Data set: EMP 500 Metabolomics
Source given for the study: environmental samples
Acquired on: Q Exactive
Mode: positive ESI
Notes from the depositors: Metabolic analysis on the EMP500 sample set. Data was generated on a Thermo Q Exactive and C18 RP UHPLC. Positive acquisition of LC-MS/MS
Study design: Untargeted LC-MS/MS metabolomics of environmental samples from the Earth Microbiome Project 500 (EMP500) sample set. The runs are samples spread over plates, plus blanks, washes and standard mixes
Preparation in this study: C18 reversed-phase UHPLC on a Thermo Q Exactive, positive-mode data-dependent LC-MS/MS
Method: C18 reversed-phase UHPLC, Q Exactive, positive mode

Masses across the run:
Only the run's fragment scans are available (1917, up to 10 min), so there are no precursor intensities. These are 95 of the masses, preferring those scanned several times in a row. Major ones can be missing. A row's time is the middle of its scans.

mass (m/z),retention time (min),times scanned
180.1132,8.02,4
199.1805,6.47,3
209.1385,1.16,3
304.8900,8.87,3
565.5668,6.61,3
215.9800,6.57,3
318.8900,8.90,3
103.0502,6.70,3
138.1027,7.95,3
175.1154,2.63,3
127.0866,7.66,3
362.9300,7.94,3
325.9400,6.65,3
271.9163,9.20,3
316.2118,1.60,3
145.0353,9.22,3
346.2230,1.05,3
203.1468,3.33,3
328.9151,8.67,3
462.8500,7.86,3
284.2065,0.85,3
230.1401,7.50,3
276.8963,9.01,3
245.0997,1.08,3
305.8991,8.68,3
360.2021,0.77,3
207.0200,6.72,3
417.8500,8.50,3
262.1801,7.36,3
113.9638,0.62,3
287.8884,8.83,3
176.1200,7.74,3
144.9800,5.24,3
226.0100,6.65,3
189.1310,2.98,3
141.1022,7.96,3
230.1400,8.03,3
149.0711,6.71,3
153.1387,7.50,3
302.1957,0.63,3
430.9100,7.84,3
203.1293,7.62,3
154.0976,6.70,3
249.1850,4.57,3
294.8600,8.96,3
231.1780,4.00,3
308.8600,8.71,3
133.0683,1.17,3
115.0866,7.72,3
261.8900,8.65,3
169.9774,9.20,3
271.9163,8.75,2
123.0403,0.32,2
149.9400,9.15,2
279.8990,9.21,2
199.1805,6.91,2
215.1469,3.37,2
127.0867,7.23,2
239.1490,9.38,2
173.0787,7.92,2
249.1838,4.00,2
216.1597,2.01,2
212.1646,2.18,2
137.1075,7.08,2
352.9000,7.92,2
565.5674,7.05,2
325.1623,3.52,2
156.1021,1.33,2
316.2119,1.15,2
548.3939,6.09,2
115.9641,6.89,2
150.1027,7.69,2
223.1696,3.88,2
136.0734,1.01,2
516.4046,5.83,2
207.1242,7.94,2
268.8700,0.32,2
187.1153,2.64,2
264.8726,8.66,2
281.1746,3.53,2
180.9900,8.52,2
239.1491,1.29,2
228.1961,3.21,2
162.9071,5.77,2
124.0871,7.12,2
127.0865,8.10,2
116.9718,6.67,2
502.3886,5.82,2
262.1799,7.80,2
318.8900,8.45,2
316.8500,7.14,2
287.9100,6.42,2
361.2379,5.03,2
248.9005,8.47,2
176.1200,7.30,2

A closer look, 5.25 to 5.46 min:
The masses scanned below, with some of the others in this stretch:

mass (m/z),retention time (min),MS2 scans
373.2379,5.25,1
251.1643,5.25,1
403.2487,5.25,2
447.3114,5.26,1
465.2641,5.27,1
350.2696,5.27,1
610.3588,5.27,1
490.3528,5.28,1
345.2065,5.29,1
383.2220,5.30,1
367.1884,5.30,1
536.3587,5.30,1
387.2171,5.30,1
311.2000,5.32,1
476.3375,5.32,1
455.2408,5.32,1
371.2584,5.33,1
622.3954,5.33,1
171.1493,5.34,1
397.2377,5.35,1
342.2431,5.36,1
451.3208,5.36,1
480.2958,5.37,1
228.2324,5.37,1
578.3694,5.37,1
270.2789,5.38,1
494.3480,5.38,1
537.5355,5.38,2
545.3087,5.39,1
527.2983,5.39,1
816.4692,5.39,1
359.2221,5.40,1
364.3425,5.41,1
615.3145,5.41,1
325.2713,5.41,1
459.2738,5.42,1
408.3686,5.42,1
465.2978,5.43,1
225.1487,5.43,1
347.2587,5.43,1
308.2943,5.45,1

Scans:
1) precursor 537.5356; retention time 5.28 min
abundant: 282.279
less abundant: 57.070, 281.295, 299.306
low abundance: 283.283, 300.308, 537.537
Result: [M+H]+ of C34H68N2O2; a weak lead is N-[2-(hexadecanoylamino)ethyl]hexadecanamide, CCCCCCCCCCCCCCCC(=O)NCCNC(=O)CCCCCCCCCCCCCCC or something close to it. (p = 0.68).
Peaks:
57.070 = C4H9+
281.295 = C18H37N2+
282.279 = C18H36NO+
299.306 = C18H39N2O+
537.537 = C34H69N2O2+ (precursor)

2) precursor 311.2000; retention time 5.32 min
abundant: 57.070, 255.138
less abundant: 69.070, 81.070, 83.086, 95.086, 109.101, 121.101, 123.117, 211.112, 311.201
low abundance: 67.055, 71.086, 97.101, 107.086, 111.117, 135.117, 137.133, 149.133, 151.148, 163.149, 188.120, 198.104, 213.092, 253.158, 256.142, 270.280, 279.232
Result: Ion C21H27O2+, likely [M+H]+ of C21H26O2; structure open. (p = 0.77).
Peaks:
57.070 = C4H9+
67.055 = C5H7+
69.070 = C5H9+
71.086 = C5H11+
81.070 = C6H9+
83.086 = C6H11+
95.086 = C7H11+
97.101 = C7H13+
109.101 = C8H13+
111.117 = C8H15+
121.101 = C9H13+
123.117 = C9H15+
135.117 = C10H15+
137.133 = C10H17+
211.112 = C15H15O+
253.158 = C18H21O+ loss of C3H6O
255.138 = C17H19O2+ loss of C4H8
311.201 = C21H27O2+ (precursor)

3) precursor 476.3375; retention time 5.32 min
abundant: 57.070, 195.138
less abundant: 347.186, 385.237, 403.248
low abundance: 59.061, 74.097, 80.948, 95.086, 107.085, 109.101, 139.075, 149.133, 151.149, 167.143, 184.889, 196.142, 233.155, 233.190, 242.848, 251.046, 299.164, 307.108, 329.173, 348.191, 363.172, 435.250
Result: Ion formula probably C28H46NO5+. A better scan would help confirm this. (p = 0.74).
Peaks:
57.070 = C4H9+
109.101 = C8H13+
151.149 = C11H19+
167.143 = C11H19O+
195.138 = C12H19O2+
347.186 = C20H27O5+
403.248 = C24H35O5+ loss of C4H11N

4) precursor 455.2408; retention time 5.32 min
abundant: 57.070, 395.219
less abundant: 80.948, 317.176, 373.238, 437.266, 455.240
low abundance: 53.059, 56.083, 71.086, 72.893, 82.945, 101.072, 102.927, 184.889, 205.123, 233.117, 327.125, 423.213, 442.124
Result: Ion formula probably C25H36NaO6+. This ion alone may not settle the call. (p = 0.58).
Peaks:
57.070 = C4H9+
71.086 = C5H11+
205.123 = C13H17O2+
233.117 = C14H17O3+
317.176 = C19H25O4+
373.238 = C23H33O4+ loss of C2H3NaO2
395.219 = C23H32NaO4+ loss of C2H4O2
423.213 = C24H32NaO5+ loss of CH4O
455.240 = C25H36NaO6+ (precursor)

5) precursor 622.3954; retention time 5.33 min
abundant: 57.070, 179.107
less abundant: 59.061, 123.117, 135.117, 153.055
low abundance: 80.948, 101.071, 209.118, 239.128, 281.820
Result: Low-mass fragments fit 135.117 C10H15+, 123.117 C9H15+, 101.071 C4H9N2O+, 59.061 C2H7N2+, 57.070 C4H9+. No confident formula. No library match.

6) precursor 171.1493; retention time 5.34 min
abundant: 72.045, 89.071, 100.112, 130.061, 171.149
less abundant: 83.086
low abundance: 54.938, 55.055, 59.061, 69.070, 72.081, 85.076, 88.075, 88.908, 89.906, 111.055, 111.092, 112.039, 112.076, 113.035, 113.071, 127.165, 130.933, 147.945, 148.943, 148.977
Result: Ion C9H19N2O+, likely [M+H]+ of C9H18N2O; structure open. (p = 0.92).
Peaks:
55.055 = C4H7+
59.061 = C2H7N2+
72.045 = C3H6NO+ loss of C6H13N
72.081 = C4H10N+ loss of C5H9NO
83.086 = C6H11+ loss of C3H8N2O
89.071 = C3H9N2O+ loss of C6H10
100.112 = C6H14N+ loss of C3H5NO
111.092 = C6H11N2+ loss of C3H8O
171.149 = C9H19N2O+ (precursor)

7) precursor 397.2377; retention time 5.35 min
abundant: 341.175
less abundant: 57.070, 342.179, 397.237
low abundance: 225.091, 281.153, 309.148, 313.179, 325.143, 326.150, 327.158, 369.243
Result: Ion C25H33O4+, likely [M+H]+ of C25H32O4; structure open. (p = 0.70).
Peaks:
57.070 = C4H9+
281.153 = C19H21O2+
325.143 = C20H21O4+ loss of C5H12
341.175 = C21H25O4+ loss of C4H8
369.243 = C24H33O3+ loss of CO
397.237 = C25H33O4+ (precursor)

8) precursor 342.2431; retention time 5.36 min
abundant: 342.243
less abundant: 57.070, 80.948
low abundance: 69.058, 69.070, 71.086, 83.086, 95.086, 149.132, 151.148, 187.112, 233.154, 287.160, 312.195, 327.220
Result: Ion formula probably C22H32NO2+. (p = 0.73).
Peaks:
57.070 = C4H9+
69.070 = C5H9+
71.086 = C5H11+
83.086 = C6H11+
95.086 = C7H11+
149.132 = C11H17+
151.148 = C11H19+
187.112 = C13H15O+
233.154 = C15H21O2+
312.195 = C20H26NO2+ loss of C2H6
327.220 = C21H29NO2+•
342.243 = C22H32NO2+ (precursor)

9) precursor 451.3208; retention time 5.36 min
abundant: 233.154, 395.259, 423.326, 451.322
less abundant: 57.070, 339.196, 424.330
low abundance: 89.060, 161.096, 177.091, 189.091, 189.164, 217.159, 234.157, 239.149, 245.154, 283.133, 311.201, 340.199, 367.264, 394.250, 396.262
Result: Ion C30H43O3+, likely [M+H]+ of C30H42O3; structure open. (p = 0.92).
Peaks:
57.070 = C4H9+
177.091 = C11H13O2+
233.154 = C15H21O2+
339.196 = C22H27O3+
367.264 = C25H35O2+ loss of C5H8O
395.259 = C26H35O3+ loss of C4H8
423.326 = C29H43O2+ loss of CO
451.322 = C30H43O3+ (precursor)
Ranked candidates for C30H42O3 [M+H]+:
39% CC(C)(C)C1=CC(=CC(=O)c2cc(C(C)(C)C)c(O)c(C(C)(C)C)c2)C=C(C(C)(C)C)C1=O
6% CC(C)(C)c1cc2c(c(C(C)(C)C)c1)OC(=O)C2c1cc(C(C)(C)C)c(O)c(C(C)(C)C)c1
6% CC(C)(C)c1cc2c(c(C(C)(C)C)c1)OC1OC2Oc2c1cc(C(C)(C)C)cc2C(C)(C)C
49% something else

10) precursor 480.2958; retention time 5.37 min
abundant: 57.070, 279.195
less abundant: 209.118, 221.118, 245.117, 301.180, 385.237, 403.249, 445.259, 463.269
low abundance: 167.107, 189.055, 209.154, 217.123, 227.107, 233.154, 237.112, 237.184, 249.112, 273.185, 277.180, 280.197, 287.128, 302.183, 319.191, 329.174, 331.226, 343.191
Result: Ion C26H42NO7+, likely [M+NH4]+ of C26H38O7; structure open. (p = 0.99).
Peaks:
57.070 = C4H9+
167.107 = C10H15O2+
189.055 = C11H9O3+
209.118 = C12H17O3+
217.123 = C14H17O2+
221.118 = C13H17O3+
227.107 = C15H15O2+
237.112 = C13H17O4+
237.184 = C15H25O2+
245.117 = C15H17O3+
249.112 = C14H17O4+
273.185 = C18H25O2+
277.180 = C17H25O3+
279.195 = C17H27O3+
301.180 = C19H25O3+
385.237 = C24H33O4+
403.249 = C24H35O5+ loss of C2H7NO2
445.259 = C26H37O6+ loss of H2O + NH3
463.269 = C26H39O7+ loss of NH3

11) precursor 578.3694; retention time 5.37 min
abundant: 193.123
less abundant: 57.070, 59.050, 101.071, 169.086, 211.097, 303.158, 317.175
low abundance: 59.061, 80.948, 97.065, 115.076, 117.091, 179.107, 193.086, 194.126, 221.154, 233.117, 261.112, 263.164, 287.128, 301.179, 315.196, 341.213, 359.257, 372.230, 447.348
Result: Ion C32H52NO8+, likely [M+NH4]+ of C32H48O8; structure open. (p = 0.76).
Peaks:
57.070 = C4H9+
59.050 = C3H7O+
117.091 = C6H13O2+
169.086 = C9H13O3+
179.107 = C11H15O2+
193.123 = C12H17O2+
211.097 = C11H15O4+
221.154 = C14H21O2+
303.158 = C18H23O4+
317.175 = C19H25O4+
341.213 = C22H29O3+
359.257 = C23H35O3+
447.348 = C28H47O4+

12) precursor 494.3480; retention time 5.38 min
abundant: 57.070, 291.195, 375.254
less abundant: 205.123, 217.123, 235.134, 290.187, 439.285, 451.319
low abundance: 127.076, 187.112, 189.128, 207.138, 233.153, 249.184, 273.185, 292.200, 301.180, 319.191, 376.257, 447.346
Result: Formula candidates: C28H48NO6+ 0.83. Under C28H48NO6+: assigned product ions: 375.254 C23H35O4+, 319.191 C19H27O4+, 291.195 C18H27O3+, 273.185 C18H25O2+, 249.184 C16H25O2+, 235.134 C14H19O3+, 233.153 C15H21O2+, 217.123 C14H17O2+, 207.138 C13H19O2+, 205.123 C13H17O2+, 189.128 C13H17O+, 127.076 C7H11O2+, 57.070 C4H9+. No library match.

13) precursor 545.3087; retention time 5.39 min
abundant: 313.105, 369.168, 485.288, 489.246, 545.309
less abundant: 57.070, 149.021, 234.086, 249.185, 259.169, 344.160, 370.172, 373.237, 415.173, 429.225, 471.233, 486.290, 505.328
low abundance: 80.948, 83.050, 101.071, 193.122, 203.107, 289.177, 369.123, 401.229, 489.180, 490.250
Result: Ion C29H46NaO8+, likely [M+Na]+ of C29H46O8; structure open. (p = 0.96).
Peaks:
57.070 = C4H9+
149.021 = C6H6NaO3+
193.122 = C12H17O2+
234.086 = C11H15NaO4+•
249.185 = C16H25O2+
259.169 = C17H23O2+
289.177 = C16H26NaO3+
313.105 = C16H18NaO5+
344.160 = C18H25NaO5+•
369.168 = C20H26NaO5+
415.173 = C21H28NaO7+
429.225 = C23H34NaO6+
485.288 = C27H42NaO6+ loss of C2H4O2
489.246 = C25H38NaO8+ loss of C4H8
545.309 = C29H46NaO8+ (precursor)

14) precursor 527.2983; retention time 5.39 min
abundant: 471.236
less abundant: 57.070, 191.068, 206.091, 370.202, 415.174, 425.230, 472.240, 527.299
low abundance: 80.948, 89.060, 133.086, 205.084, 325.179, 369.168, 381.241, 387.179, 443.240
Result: Ion C29H44NaO7+, likely [M+Na]+ of C29H44O7; structure open. (p = 0.91).
Peaks:
57.070 = C4H9+
191.068 = C9H12NaO3+
369.168 = C20H26NaO5+
381.241 = C23H34NaO3+
415.174 = C21H28NaO7+
471.236 = C25H36NaO7+ loss of C4H8
527.299 = C29H44NaO7+ (precursor)

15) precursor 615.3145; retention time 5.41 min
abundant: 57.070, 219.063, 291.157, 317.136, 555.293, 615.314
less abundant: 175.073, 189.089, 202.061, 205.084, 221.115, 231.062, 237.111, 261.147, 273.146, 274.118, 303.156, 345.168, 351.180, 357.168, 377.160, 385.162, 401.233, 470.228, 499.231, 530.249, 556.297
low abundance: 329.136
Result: Ion formula probably C32H48NaO10+. (p = 0.57).
Peaks:
57.070 = C4H9+
175.073 = C9H12NaO2+
189.089 = C10H14NaO2+
202.061 = C10H11NaO3+•
205.084 = C10H14NaO3+
219.063 = C10H12NaO4+
221.115 = C11H18NaO3+
231.062 = C11H12NaO4+
237.111 = C11H18NaO4+
261.147 = C14H22NaO3+
273.146 = C15H22NaO3+
274.118 = C14H19NaO4+•
291.157 = C15H24NaO4+
303.156 = C16H24NaO4+
317.136 = C16H22NaO5+
329.136 = C17H22NaO5+
345.168 = C18H26NaO5+
377.160 = C20H25O7+
385.162 = C20H26NaO6+
401.233 = C24H33O5+
470.228 = C25H35NaO7+•
499.231 = C26H36NaO8+
555.293 = C30H44NaO8+ loss of C2H4O2
615.314 = C32H48NaO10+ (precursor)
Ranked candidates for C32H48O10 [M+Na]+:
13% COC1C(O)C(C)OC(OC2CC3CCC4C(CCC5(C)C(C6=CC(=O)OC6)CCC45O)C3(C)C(OC(C)=O)C2)C1O
8% COC1C(O)C(C)OC(OC2CCC3(C)C(CCC4C3CCC3(C)C(C5=CC(=O)OC5)C(OC(C)=O)CC43O)C2)C1O
79% something else

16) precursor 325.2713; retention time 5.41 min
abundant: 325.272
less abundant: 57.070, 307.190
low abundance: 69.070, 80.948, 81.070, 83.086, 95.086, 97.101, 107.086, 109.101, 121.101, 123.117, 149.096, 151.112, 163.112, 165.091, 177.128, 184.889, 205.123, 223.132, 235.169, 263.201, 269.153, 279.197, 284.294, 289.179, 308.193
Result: Ion formula probably C18H38NaO3+. This ion alone may not settle the call. (p = 0.72).
Peaks:
57.070 = C4H9+
69.070 = C5H9+
81.070 = C6H9+
83.086 = C6H11+
95.086 = C7H11+
97.101 = C7H13+
107.086 = C8H11+
109.101 = C8H13+
121.101 = C9H13+
123.117 = C9H15+
325.272 = C18H38NaO3+ (precursor)

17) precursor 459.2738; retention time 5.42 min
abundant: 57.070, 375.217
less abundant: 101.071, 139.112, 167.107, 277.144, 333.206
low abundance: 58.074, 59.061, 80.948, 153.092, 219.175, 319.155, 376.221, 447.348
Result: Ion formula probably C27H39O6+. (p = 0.71).
Peaks:
57.070 = C4H9+
139.112 = C9H15O+
167.107 = C10H15O2+
219.175 = C15H23O+
277.144 = C16H21O4+
333.206 = C20H29O4+
375.217 = C22H31O5+ loss of C5H8O

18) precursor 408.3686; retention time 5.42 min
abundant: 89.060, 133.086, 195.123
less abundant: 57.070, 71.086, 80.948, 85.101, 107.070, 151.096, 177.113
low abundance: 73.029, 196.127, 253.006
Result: [M+NH4]+ of C22H46O5; a weak lead is 2-[2-[2-(2-tetradecoxyethoxy)ethoxy]ethoxy]ethanol, CCCCCCCCCCCCCCOCCOCCOCCOCCO or something close to it. (p = 0.63).
Peaks:
57.070 = C4H9+
71.086 = C5H11+
73.029 = C3H5O2+
85.101 = C6H13+
107.070 = C4H11O3+
151.096 = C6H15O4+
195.123 = C8H19O5+

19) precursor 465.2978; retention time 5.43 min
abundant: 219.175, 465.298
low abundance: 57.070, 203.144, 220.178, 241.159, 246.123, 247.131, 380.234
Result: Ion formula probably C28H42NaO4+. (p = 0.62).
Peaks:
57.070 = C4H9+
203.144 = C14H19O+
219.175 = C15H23O+
247.131 = C13H20NaO3+
465.298 = C28H42NaO4+ (precursor)

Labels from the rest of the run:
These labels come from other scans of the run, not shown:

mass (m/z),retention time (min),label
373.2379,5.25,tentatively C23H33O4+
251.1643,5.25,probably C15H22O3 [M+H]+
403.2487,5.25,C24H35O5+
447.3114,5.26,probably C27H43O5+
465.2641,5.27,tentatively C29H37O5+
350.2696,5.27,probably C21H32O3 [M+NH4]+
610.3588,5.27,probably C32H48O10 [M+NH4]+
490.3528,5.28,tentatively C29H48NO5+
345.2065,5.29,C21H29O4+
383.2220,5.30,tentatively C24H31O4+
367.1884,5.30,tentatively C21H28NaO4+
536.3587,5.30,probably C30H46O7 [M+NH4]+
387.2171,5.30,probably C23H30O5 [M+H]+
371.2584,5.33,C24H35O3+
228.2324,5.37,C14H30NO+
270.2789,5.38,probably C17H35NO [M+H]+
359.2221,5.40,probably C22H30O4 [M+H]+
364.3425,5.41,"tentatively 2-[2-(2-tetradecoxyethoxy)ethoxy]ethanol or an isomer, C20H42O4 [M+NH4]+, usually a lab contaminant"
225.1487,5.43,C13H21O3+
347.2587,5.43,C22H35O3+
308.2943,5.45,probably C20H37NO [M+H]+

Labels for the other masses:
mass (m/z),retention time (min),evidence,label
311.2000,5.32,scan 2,probably C21H26O2 [M+H]+
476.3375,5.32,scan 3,tentatively C28H46NO5+
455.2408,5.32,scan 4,tentatively C25H36NaO6+
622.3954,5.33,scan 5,no label
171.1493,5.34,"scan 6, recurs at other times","probably C9H18N2O [M+H]+ (perhaps background, or a peak's tail)"
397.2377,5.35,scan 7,probably C25H32O4 [M+H]+
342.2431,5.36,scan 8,tentatively C22H32NO2+
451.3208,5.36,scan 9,probably C30H42O3 [M+H]+
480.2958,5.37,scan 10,probably C26H38O7 [M+NH4]+
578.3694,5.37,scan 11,probably C32H48O8 [M+NH4]+
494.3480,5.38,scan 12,no label
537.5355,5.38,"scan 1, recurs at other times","tentatively N-[2-(hexadecanoylamino)ethyl]hexadecanamide or an isomer, C34H68N2O2 [M+H]+, usually a lab contaminant (perhaps background, or a peak's tail)"
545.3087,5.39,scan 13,probably C29H46O8 [M+Na]+
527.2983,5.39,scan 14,probably C29H44O7 [M+Na]+
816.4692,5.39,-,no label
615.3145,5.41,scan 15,tentatively C32H48NaO10+
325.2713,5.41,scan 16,tentatively C18H38NaO3+
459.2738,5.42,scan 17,tentatively C27H39O6+
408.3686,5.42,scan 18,"tentatively 2-[2-[2-(2-tetradecoxyethoxy)ethoxy]ethoxy]ethanol or an isomer, C22H46O5 [M+NH4]+, usually a lab contaminant"
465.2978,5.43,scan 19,tentatively C28H42NaO4+